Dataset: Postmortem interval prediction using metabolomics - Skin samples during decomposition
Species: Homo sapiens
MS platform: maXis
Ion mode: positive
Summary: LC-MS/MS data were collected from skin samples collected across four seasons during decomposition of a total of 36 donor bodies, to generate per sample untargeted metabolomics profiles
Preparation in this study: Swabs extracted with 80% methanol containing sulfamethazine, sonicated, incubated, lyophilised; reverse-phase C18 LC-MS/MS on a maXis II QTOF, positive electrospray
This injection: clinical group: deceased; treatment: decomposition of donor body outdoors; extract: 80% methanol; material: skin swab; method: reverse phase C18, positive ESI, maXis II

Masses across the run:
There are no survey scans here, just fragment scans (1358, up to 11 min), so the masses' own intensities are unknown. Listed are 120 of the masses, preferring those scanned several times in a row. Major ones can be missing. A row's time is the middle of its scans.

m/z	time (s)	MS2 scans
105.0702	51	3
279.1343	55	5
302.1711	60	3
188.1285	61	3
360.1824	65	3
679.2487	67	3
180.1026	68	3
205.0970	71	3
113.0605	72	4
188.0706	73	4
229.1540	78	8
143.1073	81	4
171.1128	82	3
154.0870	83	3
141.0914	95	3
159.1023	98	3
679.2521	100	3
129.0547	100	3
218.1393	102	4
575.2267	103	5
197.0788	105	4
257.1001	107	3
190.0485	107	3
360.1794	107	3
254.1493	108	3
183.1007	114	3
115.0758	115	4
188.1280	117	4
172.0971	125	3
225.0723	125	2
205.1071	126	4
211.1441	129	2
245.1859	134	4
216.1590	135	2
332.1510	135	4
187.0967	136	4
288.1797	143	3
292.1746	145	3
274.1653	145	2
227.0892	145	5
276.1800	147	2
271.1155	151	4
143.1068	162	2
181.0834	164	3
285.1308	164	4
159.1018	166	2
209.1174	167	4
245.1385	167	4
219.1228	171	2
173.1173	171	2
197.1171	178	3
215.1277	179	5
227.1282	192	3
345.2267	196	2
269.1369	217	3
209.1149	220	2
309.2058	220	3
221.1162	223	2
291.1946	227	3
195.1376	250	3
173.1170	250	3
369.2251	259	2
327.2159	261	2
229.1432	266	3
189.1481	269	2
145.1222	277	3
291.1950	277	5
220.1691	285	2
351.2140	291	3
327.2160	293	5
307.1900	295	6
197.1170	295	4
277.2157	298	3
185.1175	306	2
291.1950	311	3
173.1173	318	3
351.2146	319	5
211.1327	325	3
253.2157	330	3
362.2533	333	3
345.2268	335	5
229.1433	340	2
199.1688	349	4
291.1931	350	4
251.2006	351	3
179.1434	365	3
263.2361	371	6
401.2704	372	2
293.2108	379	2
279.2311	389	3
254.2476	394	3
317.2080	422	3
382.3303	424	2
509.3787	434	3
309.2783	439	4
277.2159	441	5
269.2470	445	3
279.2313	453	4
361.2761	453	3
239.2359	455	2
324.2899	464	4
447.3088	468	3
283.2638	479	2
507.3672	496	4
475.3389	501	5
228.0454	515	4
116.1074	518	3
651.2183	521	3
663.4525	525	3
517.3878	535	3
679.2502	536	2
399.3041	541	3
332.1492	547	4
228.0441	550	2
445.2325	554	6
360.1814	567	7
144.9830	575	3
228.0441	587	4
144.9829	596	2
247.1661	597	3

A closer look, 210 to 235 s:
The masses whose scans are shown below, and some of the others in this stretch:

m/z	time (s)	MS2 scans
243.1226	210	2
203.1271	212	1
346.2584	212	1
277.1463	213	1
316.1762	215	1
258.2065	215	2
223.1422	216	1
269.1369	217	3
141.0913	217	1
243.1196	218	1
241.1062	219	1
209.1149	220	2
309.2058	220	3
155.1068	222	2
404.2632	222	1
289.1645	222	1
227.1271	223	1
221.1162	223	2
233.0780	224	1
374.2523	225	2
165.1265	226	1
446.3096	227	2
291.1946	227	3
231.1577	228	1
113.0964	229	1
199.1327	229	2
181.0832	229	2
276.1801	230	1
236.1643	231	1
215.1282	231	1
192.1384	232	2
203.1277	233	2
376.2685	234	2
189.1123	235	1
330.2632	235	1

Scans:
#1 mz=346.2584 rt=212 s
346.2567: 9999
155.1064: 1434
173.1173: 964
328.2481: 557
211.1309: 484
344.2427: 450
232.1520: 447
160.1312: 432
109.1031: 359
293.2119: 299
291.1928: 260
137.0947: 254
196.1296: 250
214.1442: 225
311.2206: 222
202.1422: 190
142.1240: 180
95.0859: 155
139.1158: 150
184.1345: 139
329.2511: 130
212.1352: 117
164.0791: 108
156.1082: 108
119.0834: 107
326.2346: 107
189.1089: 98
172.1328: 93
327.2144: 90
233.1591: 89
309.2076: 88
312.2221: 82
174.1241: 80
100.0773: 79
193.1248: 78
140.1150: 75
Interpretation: Tentative composition C18H36NO5+.
Peaks:
- 346.2567 precursor
- 328.2481 C18H34NO4+ loss of H2O
- 311.2206 C18H31O4+ loss of H2O + NH3
- 293.2119 C18H29O3+ loss of 2 H2O + NH3
- 232.1520 C11H22NO4+ loss of C7H14O
- 214.1442 C11H20NO3+ loss of C7H16O2
- 202.1422 C10H20NO3+ loss of C8H16O2
- 184.1345 C10H18NO2+ loss of C8H18O3
- 173.1173 C9H17O3+ loss of C9H19NO2
- 172.1328 C9H18NO2+ loss of C9H18O3
- 155.1064 C9H15O2+ loss of C9H21NO3
- 142.1240 C8H16NO+
- 137.0947 C9H13O+
- 100.0773 C5H10NO+
- 95.0859 C7H11+

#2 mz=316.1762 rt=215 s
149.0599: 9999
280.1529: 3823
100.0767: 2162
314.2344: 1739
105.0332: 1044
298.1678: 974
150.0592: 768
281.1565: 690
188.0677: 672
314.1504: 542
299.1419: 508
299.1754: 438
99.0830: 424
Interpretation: Tentative composition C15H26NO6+. The call may need more than this one scan.
Peaks:
- 298.1678 C15H24NO5+ loss of H2O
- 280.1529 C15H22NO4+ loss of 2 H2O
- 149.0599 C9H9O2+
- 105.0332 C7H5O+
- 100.0767 C5H10NO+

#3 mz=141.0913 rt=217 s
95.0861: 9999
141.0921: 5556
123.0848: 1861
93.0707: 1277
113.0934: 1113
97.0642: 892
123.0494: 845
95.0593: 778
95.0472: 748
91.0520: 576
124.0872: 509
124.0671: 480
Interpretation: Ion C8H13O2+, likely [M+H]+ of C8H12O2; structure open. This scan alone may not settle the call.
Peaks:
- 141.0921 precursor
- 97.0642 C6H9O+ loss of C2H4O
- 95.0861 C7H11+ loss of CH2O2
- 93.0707 C7H9+ loss of CH4O2

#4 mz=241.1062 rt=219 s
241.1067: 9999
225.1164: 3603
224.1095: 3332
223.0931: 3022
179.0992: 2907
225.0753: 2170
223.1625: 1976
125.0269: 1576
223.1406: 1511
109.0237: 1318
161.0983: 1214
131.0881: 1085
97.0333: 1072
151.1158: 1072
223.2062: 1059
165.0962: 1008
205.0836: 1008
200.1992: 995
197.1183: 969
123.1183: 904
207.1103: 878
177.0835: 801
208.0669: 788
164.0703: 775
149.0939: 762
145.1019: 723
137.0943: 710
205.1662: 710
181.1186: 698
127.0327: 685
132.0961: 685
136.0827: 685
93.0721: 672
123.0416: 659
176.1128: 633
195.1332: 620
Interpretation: Mass differences fit CO2 to 197.1183. By mass alone: 123.1183 C9H15+. Formula: undetermined. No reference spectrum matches.

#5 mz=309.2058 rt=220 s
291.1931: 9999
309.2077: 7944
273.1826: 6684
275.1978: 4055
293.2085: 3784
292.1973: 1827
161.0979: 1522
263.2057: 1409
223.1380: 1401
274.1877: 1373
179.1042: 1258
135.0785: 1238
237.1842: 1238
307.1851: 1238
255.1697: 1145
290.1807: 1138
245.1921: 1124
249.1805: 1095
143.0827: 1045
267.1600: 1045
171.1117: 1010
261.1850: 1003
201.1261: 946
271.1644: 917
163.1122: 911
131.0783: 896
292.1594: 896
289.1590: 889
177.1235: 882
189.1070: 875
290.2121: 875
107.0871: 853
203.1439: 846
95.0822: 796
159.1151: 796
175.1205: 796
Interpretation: Tentative composition C18H29O4+.

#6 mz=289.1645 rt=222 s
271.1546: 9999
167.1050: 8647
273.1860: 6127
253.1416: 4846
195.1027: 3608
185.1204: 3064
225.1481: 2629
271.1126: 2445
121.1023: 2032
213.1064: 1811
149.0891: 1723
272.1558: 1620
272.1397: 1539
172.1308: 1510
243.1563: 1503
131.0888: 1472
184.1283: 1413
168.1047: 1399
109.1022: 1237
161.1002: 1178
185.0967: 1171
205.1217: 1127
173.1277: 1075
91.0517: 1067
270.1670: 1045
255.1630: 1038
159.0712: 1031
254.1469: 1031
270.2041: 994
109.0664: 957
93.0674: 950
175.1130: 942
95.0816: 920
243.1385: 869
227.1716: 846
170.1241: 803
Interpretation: Tentative composition C14H25O6+.
Peaks:
- 271.1546 C14H23O5+ loss of H2O
- 253.1416 C14H21O4+ loss of 2 H2O
- 225.1481 C13H21O3+ loss of CH2O2 + H2O
- 205.1217 C13H17O2+
- 195.1027 C11H15O3+
- 185.0967 C13H13O+
- 175.1130 C12H15O+
- 167.1050 C10H15O2+ loss of C4H10O4
- 121.1023 C9H13+ loss of C5H12O6
- 109.1022 C8H13+ loss of C6H12O6
- 109.0664 C7H9O+ loss of C7H16O5

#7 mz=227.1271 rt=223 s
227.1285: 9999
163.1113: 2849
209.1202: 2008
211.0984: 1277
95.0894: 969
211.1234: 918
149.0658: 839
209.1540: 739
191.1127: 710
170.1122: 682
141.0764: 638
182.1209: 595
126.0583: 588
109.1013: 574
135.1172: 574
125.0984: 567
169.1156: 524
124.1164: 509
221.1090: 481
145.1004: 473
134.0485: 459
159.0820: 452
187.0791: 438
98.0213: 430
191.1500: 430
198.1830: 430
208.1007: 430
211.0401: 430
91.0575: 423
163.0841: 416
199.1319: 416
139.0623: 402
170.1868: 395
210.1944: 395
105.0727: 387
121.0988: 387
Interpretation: Ion formula C12H19O4+; adduct and structure open.

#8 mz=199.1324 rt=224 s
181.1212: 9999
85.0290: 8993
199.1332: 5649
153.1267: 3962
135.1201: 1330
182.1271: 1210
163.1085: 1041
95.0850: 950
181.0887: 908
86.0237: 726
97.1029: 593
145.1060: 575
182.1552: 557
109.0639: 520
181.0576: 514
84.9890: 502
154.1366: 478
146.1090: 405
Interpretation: Ion C11H19O3+, likely [M+H]+ of C11H18O3; structure open.
Candidates for C11H18O3 [M+H]+, with the chance of each:
- 4-(4-methylcyclohexyl)-4-oxobutanoic acid, CC1CCC(C(=O)CCC(=O)O)CC1 13%
- 2-hexyl-6-methyl-1,3-dioxin-4-one, CCCCCCC1OC(=O)C=C(C)O1 7%
- CCCCCC(=O)CC1CCC(=O)O1 (in silico) 3%
- not listed 77%
Peaks:
- 199.1332 precursor
- 181.1212 C11H17O2+ loss of H2O
- 153.1267 C10H17O+ loss of CH2O2
- 109.0639 C7H9O+ loss of C4H10O2
- 97.1029 C7H13+ loss of C4H6O3
- 95.0850 C7H11+ loss of C4H8O3
- 85.0290 C4H5O2+ loss of C7H14O

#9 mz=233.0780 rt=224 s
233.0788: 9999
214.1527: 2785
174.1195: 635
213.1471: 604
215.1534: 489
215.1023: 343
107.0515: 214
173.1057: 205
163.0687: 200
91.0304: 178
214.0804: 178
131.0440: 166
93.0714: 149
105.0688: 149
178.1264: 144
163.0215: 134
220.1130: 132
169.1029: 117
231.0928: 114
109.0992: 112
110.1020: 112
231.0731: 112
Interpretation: Tentative composition C11H14NaO4+. This ion alone may not settle the call.

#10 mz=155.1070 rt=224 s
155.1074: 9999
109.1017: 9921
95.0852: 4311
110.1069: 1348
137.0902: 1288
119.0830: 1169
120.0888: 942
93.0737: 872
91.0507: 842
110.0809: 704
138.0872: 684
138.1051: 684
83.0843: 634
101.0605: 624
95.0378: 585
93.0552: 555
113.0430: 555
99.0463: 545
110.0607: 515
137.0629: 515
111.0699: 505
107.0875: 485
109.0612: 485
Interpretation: Ion C9H15O2+, likely [M+H]+ of C9H14O2; structure open.
Peaks:
- 155.1074 precursor
- 109.1017 C8H13+ loss of CH2O2
- 101.0605 C5H9O2+ loss of C4H6
- 95.0852 C7H11+ loss of C2H4O2
- 83.0843 C6H11+ loss of C3H4O2

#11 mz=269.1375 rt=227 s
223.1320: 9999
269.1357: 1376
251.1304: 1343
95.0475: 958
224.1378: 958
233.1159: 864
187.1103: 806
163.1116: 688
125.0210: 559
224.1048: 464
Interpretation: Tentative composition C14H21O5+.
Peaks:
- 269.1357 precursor
- 251.1304 C14H19O4+ loss of H2O
- 233.1159 C14H17O3+ loss of 2 H2O
- 223.1320 C13H19O3+ loss of CH2O2
- 187.1103 C13H15O+
- 163.1116 C11H15O+ loss of C3H6O4
- 95.0475 C6H7O+ loss of C8H14O4

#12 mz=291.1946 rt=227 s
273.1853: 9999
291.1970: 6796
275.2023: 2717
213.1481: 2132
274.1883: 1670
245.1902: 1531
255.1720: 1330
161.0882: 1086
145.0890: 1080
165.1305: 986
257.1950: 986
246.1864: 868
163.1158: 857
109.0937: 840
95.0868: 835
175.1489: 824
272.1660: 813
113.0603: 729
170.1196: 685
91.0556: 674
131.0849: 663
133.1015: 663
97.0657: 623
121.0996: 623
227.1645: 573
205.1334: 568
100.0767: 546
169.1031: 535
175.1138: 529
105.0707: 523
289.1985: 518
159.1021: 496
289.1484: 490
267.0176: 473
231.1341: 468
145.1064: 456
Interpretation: Ion formula C18H27O3+; adduct and structure open.
Candidates for C18H26O3 [M+H]+, with the chance of each:
- oxabolone, CC12CCC3C4CCC(=O)C(O)=C4CCC3C1CCC2O 19%
- not listed 81%
Peaks:
- 291.1970 precursor
- 273.1853 C18H25O2+ loss of H2O
- 255.1720 C18H23O+ loss of 2 H2O
- 245.1902 C17H25O+ loss of CH2O2
- 227.1645 C13H23O3+ loss of C5H4
- 213.1481 C12H21O3+ loss of C6H6
- 175.1489 C13H19+ loss of C5H8O3
- 175.1138 C12H15O+ loss of C6H12O2
- 159.1021 C8H15O3+ loss of C10H12
- 133.1015 C10H13+ loss of C8H14O3
- 131.0849 C10H11+ loss of C8H16O3
- 121.0996 C9H13+ loss of C9H14O3
- 113.0603 C6H9O2+ loss of C12H18O
- 105.0707 C8H9+ loss of C10H18O3
- 97.0657 C6H9O+ loss of C12H18O2
- 95.0868 C7H11+ loss of C11H16O3
- 91.0556 C7H7+

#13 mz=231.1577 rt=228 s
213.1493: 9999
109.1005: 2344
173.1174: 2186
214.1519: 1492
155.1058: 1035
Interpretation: Tentative composition C12H23O4+.
Peaks:
- 213.1493 C12H21O3+ loss of H2O
- 173.1174 C9H17O3+ loss of C3H6O
- 155.1058 C9H15O2+ loss of C3H8O2
- 109.1005 C8H13+ loss of C4H10O4

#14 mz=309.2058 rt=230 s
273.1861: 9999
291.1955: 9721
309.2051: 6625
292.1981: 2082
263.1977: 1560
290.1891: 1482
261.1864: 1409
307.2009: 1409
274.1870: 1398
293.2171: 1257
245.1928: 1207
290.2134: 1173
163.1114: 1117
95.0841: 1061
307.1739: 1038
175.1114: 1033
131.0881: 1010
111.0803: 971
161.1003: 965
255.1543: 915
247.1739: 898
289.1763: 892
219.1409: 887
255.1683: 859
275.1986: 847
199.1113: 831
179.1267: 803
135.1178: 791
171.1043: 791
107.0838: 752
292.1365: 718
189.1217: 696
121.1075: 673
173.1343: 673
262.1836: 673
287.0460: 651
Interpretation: Ion formula C18H29O4+; adduct and structure open.
Peaks:
- 291.1955 C18H27O3+ loss of H2O
- 273.1861 C18H25O2+ loss of 2 H2O
- 261.1864 C17H25O2+ loss of CH4O2
- 245.1928 C17H25O+ loss of CH2O2 + H2O
- 179.1267 C8H19O4+ loss of C10H10
- 175.1114 C12H15O+ loss of C6H14O3
- 173.1343 C13H17+ loss of C5H12O4
- 163.1114 C11H15O+ loss of C7H14O3
- 135.1178 C10H15+ loss of C8H14O4
- 111.0803 C7H11O+ loss of C11H18O3
- 95.0841 C7H11+

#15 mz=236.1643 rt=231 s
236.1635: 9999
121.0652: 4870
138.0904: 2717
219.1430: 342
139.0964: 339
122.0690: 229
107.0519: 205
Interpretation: Ranked ion formulas (unconfirmed): C14H22NO2+ 0.65. Top candidate: [M+H]+ of C14H21NO2. Assuming C14H22NO2+: fragment formulas: 138.0904 C8H12NO+, 121.0652 C8H9O+. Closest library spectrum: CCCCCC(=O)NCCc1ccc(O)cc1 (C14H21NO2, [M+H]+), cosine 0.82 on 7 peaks; too weak to name it.

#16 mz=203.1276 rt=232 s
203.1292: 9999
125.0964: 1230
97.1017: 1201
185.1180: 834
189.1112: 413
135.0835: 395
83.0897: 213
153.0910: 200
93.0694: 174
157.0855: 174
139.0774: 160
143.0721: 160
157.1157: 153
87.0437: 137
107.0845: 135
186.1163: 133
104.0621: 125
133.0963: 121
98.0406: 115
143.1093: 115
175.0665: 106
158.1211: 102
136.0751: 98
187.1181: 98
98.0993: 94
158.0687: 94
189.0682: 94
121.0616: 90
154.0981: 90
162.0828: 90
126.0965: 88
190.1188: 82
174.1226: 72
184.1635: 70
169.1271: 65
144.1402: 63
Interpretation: Ion C10H19O4+, likely [M+H]+ of C10H18O4; structure open.
Candidates for C10H18O4 [M+H]+, with the chance of each:
- COC(=O)CCCCCCCC(=O)O 13%
- not listed 87%
Peaks:
- 203.1292 precursor
- 189.1112 C9H17O4+ loss of CH2
- 185.1180 C10H17O3+ loss of H2O
- 157.0855 C8H13O3+ loss of C2H6O
- 153.0910 C9H13O2+
- 143.0721 C7H11O3+ loss of C3H8O
- 125.0964 C8H13O+ loss of C2H6O3
- 107.0845 C8H11+
- 97.1017 C7H13+ loss of C3H6O4
- 93.0694 C7H9+
- 87.0437 C4H7O2+ loss of C6H12O2

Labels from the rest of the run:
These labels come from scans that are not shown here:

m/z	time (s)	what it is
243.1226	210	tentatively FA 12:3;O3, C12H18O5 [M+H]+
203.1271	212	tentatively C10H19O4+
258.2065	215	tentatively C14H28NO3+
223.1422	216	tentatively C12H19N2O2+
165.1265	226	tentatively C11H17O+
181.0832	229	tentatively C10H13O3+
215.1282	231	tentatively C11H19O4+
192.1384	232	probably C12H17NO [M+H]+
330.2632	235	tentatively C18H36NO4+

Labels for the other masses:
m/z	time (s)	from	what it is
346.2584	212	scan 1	tentatively C18H36NO5+
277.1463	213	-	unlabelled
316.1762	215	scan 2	tentatively C15H26NO6+
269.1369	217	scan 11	tentatively C14H21O5+
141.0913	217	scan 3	probably C8H12O2 [M+H]+
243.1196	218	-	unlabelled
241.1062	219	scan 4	unlabelled
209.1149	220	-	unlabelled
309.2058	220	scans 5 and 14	tentatively C18H29O4+
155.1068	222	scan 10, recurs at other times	probably C9H14O2 [M+H]+ (perhaps background, or a peak's tail)
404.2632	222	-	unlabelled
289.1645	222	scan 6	tentatively C14H25O6+
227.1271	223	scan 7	probably C12H19O4+
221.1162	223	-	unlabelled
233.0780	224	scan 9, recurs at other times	tentatively C11H14NaO4+ (perhaps background, or a peak's tail)
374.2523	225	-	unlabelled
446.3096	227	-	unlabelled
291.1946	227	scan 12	C18H27O3+
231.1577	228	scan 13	tentatively C12H23O4+
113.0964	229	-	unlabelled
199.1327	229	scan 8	probably C11H18O3 [M+H]+
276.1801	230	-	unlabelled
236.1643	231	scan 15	unlabelled
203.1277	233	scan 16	probably C10H18O4 [M+H]+
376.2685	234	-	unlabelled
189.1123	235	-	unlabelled